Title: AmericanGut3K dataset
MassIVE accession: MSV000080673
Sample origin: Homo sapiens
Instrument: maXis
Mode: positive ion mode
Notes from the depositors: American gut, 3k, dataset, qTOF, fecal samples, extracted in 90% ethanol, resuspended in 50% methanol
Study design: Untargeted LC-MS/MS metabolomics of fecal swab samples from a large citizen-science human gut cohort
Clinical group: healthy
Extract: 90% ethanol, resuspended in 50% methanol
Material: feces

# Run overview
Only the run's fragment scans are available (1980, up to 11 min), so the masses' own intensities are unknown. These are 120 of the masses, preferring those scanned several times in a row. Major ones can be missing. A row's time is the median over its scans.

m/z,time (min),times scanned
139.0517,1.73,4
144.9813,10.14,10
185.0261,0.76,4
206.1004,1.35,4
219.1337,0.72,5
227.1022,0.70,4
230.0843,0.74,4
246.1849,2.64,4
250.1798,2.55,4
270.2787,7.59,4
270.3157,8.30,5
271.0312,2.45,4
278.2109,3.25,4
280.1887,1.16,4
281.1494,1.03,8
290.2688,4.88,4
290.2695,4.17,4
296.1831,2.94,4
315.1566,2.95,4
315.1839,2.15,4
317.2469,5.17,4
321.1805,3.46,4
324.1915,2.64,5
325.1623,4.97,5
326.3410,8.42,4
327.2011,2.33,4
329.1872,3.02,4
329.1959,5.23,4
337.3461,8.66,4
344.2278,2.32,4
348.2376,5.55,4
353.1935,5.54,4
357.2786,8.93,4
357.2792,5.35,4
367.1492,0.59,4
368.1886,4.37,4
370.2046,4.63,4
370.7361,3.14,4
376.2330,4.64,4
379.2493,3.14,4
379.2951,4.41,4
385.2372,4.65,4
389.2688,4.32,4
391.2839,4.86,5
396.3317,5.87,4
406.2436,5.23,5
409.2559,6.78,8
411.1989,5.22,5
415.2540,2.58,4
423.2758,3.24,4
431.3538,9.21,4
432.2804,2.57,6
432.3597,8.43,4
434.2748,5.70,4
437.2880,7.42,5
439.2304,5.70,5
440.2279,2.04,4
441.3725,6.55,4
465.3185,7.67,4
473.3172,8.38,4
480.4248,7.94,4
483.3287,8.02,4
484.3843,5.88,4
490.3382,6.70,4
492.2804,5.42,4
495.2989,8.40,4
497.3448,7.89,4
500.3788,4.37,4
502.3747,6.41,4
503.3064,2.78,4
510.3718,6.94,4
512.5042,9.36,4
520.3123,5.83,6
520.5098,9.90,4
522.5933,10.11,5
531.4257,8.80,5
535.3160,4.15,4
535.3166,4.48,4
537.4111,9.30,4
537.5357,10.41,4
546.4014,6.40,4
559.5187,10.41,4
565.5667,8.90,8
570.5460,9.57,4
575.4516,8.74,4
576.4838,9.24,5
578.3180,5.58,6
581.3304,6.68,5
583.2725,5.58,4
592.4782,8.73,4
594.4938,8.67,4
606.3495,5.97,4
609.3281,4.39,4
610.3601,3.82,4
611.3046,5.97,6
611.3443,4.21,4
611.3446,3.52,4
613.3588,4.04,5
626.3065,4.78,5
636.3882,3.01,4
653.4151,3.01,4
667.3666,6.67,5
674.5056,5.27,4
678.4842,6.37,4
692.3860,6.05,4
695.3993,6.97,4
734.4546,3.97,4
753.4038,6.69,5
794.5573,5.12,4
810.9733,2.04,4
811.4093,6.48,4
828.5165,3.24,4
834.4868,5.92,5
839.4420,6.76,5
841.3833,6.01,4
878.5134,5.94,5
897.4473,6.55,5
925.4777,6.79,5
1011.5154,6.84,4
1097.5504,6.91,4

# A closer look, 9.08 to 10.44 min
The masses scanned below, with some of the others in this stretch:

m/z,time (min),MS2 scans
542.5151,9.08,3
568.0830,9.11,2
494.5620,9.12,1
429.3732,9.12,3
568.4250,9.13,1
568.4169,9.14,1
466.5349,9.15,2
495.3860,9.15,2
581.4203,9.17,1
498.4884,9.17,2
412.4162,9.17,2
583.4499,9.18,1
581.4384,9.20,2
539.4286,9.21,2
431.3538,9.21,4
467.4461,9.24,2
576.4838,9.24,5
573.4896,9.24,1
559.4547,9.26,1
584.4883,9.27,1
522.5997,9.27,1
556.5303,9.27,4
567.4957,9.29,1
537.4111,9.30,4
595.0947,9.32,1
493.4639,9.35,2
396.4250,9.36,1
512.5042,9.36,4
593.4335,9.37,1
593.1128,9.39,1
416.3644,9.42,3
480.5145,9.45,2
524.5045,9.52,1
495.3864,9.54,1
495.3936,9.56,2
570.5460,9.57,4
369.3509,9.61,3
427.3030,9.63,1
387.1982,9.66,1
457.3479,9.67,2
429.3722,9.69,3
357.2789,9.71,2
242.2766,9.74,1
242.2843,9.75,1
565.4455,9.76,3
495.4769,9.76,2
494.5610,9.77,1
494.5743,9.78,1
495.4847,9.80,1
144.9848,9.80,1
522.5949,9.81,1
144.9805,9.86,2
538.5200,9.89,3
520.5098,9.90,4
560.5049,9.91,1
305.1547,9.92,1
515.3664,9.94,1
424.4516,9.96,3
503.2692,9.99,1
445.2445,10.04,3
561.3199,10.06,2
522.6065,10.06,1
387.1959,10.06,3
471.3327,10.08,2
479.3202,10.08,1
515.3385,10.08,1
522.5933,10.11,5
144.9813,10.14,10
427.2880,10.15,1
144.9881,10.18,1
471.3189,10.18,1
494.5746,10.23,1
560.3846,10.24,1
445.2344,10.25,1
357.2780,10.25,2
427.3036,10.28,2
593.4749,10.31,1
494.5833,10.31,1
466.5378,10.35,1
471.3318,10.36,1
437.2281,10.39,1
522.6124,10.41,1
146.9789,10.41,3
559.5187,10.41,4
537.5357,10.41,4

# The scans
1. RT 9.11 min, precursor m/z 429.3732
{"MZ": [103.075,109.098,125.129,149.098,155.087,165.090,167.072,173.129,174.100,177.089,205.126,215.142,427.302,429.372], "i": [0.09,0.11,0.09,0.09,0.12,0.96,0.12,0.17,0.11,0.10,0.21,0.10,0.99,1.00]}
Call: Best ion formula, uncertain: C29H49O2+.

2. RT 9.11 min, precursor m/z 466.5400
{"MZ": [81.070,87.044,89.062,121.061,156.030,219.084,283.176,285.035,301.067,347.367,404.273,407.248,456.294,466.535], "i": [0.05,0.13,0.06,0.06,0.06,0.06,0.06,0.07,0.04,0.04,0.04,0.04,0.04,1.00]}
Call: Small ions: 156.030 C6H6NO4+, 87.044 C4H7O2+, 81.070 C6H9+.

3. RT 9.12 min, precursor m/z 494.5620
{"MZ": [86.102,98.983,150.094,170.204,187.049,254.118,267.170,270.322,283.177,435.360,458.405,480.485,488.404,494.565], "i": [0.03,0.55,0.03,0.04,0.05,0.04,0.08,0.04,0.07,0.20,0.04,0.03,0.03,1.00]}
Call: Best ion formula, uncertain: C34H72N+. A better scan would help confirm this.

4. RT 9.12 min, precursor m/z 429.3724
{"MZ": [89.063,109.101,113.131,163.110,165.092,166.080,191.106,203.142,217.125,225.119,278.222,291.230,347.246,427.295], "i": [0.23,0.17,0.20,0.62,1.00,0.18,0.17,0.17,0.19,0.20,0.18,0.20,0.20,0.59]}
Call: Small ions: 109.101 C8H13+.

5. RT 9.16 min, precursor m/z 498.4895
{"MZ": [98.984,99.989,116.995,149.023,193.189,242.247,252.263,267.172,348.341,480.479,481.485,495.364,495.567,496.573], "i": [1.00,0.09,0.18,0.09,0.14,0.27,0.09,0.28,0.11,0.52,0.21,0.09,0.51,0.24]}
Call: Best ion formula, uncertain: C31H64NO3+. Some main peaks are unassigned, so the spectrum may be mixed.

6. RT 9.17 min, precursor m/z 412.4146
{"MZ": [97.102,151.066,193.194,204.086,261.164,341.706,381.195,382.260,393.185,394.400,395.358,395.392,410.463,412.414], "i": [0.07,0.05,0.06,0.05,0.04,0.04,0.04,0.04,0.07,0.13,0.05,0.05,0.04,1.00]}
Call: Composition C26H54NO2+; not identified further.

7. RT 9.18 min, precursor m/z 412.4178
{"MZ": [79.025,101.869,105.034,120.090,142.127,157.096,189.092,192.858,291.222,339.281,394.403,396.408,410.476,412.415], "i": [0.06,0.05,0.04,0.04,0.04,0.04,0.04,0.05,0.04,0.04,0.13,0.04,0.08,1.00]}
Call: Best ion formula, uncertain: C26H54NO2+. A better scan would help confirm this.

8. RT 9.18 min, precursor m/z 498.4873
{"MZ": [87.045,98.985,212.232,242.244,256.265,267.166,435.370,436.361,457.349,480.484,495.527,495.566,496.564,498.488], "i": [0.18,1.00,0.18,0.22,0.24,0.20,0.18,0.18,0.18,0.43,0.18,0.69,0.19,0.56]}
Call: Best ion formula, uncertain: C31H64NO3+. Some main peaks are unassigned, so the spectrum may be mixed.

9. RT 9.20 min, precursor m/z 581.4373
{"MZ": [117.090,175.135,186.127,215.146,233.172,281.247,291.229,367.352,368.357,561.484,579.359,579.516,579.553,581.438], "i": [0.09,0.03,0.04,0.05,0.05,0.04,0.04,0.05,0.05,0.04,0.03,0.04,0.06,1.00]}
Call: Best ion formula, uncertain: C32H62NaO7+. A better scan would help confirm this.

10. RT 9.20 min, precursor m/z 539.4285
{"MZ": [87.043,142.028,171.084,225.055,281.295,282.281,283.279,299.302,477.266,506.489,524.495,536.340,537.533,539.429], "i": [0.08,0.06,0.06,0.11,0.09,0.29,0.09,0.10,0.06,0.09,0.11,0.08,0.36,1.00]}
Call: Best ion formula, uncertain: C30H60NaO6+. This ion alone may not settle the call.

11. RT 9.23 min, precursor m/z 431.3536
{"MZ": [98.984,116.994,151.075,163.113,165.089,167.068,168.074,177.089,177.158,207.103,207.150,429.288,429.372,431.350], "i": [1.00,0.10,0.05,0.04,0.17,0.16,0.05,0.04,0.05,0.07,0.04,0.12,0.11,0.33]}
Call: Best ion formula, uncertain: C28H47O3+. A better scan would help confirm this. Some main peaks are unassigned, so the spectrum may be mixed.

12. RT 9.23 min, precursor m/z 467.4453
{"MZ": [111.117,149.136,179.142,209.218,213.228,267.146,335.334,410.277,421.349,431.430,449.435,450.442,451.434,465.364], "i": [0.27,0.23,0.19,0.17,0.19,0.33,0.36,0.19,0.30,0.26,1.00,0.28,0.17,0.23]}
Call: Composition C30H59O3+; not identified further.

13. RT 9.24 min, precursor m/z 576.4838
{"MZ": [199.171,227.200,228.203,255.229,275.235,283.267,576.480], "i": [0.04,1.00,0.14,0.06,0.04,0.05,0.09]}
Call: Composition C32H66NO7+; not identified further. This ion alone may not settle the call. Confidence 0.95.
Peaks:
227.200: C14H27O2+
275.235: C19H31O+
576.480: C32H66NO7+ (precursor)

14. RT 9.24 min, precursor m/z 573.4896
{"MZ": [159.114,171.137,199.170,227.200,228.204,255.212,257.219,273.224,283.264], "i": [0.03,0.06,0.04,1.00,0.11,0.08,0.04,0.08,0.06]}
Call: Best ion formula, uncertain: C37H65O4+. A better scan would help confirm this. Confidence 0.81.
Peaks:
171.137: C10H19O2+
227.200: C14H27O2+
283.264: C18H35O2+

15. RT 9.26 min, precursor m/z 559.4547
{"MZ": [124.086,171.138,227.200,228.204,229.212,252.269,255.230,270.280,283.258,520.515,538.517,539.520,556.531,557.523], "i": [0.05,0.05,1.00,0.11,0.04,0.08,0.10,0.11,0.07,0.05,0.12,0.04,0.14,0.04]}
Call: Best ion formula, uncertain: C32H63O7+. A better scan would help confirm this. Confidence 0.88.
Peaks:
171.138: C10H19O2+
227.200: C14H27O2+
255.230: C16H31O2+
Possible structures for C32H62O7 [M+H]+ (probability):
0.16 CCCCCCCCCCCC(=O)OCCOCCOCCOCCOC(=O)CCCCCCCCCCC
0.84 something else

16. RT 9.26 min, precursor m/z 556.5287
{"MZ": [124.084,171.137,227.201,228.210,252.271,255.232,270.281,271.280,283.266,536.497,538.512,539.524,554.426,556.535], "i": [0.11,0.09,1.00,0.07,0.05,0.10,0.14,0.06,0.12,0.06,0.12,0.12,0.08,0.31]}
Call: Composition C34H70NO4+; not identified further. A better scan would help confirm this. Confidence 0.92.
Peaks:
171.137: C10H19O2+
227.201: C14H27O2+
255.232: C16H31O2+

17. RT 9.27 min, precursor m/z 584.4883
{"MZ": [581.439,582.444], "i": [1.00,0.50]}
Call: Composition C34H66NO6+; not identified further. A better scan would help confirm this. Some main peaks are unassigned, so the spectrum may be mixed.

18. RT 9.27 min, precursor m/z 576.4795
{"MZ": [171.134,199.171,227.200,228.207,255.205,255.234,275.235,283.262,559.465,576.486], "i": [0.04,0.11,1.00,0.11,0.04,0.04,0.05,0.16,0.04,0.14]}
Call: Likely formula C32H62O7 ([M+NH4]+, ion C32H66NO7+). Confidence 0.74.
Peaks:
227.200: C14H27O2+
275.235: C19H31O+
283.262: C18H35O2+
576.486: C32H66NO7+ (precursor)

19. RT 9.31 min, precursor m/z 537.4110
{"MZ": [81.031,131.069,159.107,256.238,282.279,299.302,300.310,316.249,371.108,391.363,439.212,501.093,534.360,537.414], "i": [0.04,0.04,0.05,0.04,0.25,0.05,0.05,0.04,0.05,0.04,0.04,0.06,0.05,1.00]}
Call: Best ion formula, uncertain: C30H58NaO6+. This ion alone may not settle the call.

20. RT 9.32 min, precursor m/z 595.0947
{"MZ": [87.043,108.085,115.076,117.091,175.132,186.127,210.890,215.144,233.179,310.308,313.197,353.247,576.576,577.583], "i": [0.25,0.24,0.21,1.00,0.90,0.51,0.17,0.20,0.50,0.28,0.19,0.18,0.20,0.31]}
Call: Small ions: 115.076 C6H11O2+, 87.043 C4H7O2+.

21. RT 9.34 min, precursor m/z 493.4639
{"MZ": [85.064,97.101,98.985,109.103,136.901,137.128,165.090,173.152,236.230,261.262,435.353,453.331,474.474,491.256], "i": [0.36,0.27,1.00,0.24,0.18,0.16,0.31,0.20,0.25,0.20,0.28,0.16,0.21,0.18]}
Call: Small ions: 97.101 C7H13+.

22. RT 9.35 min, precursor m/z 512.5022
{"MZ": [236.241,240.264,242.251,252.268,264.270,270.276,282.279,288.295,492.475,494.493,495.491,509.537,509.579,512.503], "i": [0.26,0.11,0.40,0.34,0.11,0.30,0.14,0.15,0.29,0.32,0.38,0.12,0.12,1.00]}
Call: Best ion formula, uncertain: C32H66NO3+.

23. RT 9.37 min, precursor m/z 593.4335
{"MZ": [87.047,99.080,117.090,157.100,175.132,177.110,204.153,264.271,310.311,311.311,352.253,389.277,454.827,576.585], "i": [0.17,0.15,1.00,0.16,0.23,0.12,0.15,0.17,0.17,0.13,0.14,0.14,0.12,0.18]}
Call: Tentatively the lipid HexCer 24:1;O3 (C30H57NO9, [M+NH4]+). A better scan would help confirm this. Confidence 0.67.
Peaks:
99.080: C6H11O+
117.090: C6H13O2+
157.100: C12H13+
175.132: C9H19O3+
310.311: C20H40NO+

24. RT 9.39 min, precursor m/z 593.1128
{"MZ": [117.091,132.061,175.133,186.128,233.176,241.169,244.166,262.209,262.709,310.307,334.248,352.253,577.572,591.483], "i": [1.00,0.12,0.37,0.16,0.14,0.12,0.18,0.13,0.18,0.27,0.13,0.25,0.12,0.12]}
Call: Small ions: 117.091 C6H13O2+.

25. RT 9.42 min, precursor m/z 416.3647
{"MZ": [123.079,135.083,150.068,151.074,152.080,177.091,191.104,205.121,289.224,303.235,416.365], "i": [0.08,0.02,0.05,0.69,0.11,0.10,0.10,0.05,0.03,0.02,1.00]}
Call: Tentative formulas, best first: C24H51NO2P+, score 0.10.

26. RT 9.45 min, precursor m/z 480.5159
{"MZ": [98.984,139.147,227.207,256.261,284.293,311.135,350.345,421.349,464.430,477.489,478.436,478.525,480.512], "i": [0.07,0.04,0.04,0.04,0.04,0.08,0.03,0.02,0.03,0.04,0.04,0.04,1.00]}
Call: Best ion formula, uncertain: C32H66NO+. A better scan would help confirm this.

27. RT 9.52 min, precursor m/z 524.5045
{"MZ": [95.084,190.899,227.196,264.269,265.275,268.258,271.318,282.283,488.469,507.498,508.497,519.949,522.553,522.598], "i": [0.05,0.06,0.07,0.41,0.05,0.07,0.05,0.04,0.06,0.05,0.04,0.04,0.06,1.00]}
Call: Composition C33H66NO3+; not identified further. A better scan would help confirm this. Some main peaks are unassigned, so the spectrum may be mixed.

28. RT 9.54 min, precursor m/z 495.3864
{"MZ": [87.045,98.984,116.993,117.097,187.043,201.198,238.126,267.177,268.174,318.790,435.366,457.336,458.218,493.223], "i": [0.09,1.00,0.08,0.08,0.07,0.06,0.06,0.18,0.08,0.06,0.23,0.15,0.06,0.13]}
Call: Losses from the precursor: C2H4O2 to 435.366. Small ions: 87.045 C4H7O2+.

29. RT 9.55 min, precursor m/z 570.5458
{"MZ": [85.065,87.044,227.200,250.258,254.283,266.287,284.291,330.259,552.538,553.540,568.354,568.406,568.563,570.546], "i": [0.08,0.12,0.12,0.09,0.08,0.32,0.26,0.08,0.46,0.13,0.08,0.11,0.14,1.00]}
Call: Composition C35H72NO4+; not identified further.

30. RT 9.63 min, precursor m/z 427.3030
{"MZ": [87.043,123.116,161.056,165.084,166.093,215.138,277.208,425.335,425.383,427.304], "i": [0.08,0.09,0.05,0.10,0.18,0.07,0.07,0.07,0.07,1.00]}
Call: Best ion formula, uncertain: C22H44NaO6+. A better scan would help confirm this.

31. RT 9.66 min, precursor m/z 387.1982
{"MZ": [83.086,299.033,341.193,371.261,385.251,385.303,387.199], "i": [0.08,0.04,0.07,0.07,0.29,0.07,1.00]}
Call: Losses from the precursor: CH2O2 to 341.193. Small ions: 83.086 C6H11+.

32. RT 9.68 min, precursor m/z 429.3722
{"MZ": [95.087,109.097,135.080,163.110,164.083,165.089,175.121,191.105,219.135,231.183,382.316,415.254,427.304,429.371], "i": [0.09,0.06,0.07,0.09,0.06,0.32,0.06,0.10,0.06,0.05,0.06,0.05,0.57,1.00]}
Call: Best ion formula, uncertain: C29H49O2+.

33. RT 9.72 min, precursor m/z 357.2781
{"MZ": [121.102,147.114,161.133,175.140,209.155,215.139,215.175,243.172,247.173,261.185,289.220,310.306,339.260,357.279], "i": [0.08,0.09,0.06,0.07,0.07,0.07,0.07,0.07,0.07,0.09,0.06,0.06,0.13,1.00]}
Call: Composition C24H37O2+; not identified further.

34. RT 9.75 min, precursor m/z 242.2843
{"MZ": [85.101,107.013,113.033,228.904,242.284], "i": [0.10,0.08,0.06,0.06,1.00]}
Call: Composition C16H36N+; not identified further.

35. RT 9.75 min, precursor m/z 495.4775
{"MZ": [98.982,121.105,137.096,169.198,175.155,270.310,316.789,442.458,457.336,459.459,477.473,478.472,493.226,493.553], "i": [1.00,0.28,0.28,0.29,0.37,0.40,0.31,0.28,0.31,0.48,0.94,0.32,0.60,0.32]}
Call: Best ion formula, uncertain: C32H63O3+. A better scan would help confirm this.

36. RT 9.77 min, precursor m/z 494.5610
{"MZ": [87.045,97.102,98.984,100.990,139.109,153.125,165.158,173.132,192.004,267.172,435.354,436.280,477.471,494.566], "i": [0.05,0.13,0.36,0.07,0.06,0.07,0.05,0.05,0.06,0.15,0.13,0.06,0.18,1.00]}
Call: Small ions: 173.132 C13H17+, 87.045 C4H7O2+.

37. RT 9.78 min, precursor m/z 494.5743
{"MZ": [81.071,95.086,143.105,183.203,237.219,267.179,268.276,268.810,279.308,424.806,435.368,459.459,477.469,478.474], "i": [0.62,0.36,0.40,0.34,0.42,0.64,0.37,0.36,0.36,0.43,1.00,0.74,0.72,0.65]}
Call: Small ions: 95.086 C7H11+.

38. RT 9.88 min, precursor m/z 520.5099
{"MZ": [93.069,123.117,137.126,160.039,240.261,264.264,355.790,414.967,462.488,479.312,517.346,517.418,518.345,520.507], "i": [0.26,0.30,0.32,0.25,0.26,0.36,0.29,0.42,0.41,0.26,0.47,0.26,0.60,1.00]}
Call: Composition C34H66NO2+; not identified further. A better scan would help confirm this. Some main peaks are unassigned, so the spectrum may be mixed.

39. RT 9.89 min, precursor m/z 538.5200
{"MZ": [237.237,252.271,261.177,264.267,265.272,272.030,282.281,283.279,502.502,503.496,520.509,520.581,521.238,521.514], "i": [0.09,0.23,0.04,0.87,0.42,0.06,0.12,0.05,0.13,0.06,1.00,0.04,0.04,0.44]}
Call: Lipid: Cer 18:1;O2/16:0 (C34H67NO3, [M+H]+). Double-bond positions are not determined.
Peaks:
264.267: C18H34N+
520.509: C34H66NO2+

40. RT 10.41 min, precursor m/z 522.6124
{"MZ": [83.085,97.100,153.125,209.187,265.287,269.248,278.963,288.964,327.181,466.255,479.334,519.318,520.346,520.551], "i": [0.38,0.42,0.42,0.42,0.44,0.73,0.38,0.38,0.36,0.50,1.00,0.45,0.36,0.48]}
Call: Small ions: 97.100 C7H13+, 83.085 C6H11+.

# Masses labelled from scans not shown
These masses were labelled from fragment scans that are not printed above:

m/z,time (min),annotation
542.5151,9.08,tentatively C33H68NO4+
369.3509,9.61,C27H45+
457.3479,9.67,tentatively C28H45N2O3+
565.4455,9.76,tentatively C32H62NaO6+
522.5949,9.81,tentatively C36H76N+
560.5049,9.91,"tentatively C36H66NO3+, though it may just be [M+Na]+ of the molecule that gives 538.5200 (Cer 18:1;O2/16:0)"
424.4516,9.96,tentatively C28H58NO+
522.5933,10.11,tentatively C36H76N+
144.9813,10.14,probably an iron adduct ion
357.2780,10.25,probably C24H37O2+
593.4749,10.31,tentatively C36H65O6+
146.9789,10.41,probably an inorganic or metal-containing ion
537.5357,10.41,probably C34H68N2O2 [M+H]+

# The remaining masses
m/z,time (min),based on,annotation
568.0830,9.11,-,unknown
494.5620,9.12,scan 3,tentatively C34H72N+
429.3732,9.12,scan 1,tentatively C29H49O2+
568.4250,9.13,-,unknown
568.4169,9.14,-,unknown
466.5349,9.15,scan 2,unknown
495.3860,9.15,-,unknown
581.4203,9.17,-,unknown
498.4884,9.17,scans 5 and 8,tentatively C31H64NO3+ (the spectrum may be mixed)
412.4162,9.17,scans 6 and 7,probably C26H54NO2+
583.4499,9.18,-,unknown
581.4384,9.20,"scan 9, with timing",probably [M+Na]+ of the molecule that gives 576.4838 (C32H62O7)
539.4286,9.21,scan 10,tentatively C30H60NaO6+
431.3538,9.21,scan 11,tentatively C28H47O3+ (the spectrum may be mixed)
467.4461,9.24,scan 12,probably C30H59O3+
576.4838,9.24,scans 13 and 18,probably C32H62O7 [M+NH4]+
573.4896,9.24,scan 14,tentatively C37H65O4+
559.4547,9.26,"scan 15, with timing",probably [M+H]+ of the molecule that gives 576.4838 (C32H62O7)
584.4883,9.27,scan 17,probably C34H66NO6+ (the spectrum may be mixed)
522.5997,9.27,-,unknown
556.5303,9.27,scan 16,probably C34H70NO4+
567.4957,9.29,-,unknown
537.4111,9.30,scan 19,tentatively C30H58NaO6+
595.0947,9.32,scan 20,unknown
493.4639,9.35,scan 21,unknown
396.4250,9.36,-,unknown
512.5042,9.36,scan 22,tentatively C32H66NO3+
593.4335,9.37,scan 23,"tentatively HexCer 24:1;O3, C30H57NO9 [M+NH4]+"
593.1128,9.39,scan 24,unknown
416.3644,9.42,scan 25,unknown
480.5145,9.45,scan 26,tentatively C32H66NO+
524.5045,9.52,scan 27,probably C33H66NO3+ (the spectrum may be mixed)
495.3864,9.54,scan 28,unknown
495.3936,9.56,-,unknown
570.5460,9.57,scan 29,probably C35H72NO4+
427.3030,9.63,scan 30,tentatively C22H44NaO6+
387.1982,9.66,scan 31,unknown
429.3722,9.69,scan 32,tentatively C29H49O2+
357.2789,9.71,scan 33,probably C24H37O2+
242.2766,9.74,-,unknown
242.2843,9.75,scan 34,probably C16H36N+
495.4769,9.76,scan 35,tentatively C32H63O3+
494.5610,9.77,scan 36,unknown
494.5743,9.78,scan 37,unknown
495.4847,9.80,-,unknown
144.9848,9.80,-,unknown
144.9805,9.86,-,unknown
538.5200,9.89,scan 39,"Cer 18:1;O2/16:0, C34H67NO3 [M+H]+"
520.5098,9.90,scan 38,probably C34H66NO2+ (the spectrum may be mixed)
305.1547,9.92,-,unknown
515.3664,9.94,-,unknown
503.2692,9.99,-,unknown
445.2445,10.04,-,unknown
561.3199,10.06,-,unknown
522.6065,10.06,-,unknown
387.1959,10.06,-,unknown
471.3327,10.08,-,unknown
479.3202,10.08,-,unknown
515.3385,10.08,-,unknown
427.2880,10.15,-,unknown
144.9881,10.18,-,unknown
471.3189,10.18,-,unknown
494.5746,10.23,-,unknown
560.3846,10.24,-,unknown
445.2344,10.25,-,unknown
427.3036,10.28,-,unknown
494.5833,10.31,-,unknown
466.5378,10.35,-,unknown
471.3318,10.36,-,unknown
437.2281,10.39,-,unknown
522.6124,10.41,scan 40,unknown
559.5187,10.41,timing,probably [M+Na]+ of the molecule that gives 537.5357 (C34H68N2O2)

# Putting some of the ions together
- At 9.24 min, 3 masses probably come from one molecule, C32H62O7: 576.4838 [M+NH4]+, 559.4547 [M+H]+ and 581.4384 [M+Na]+.
- At 10.41 min, 2 masses probably come from one molecule, C34H68N2O2: 537.5357 [M+H]+ and 559.5187 [M+Na]+.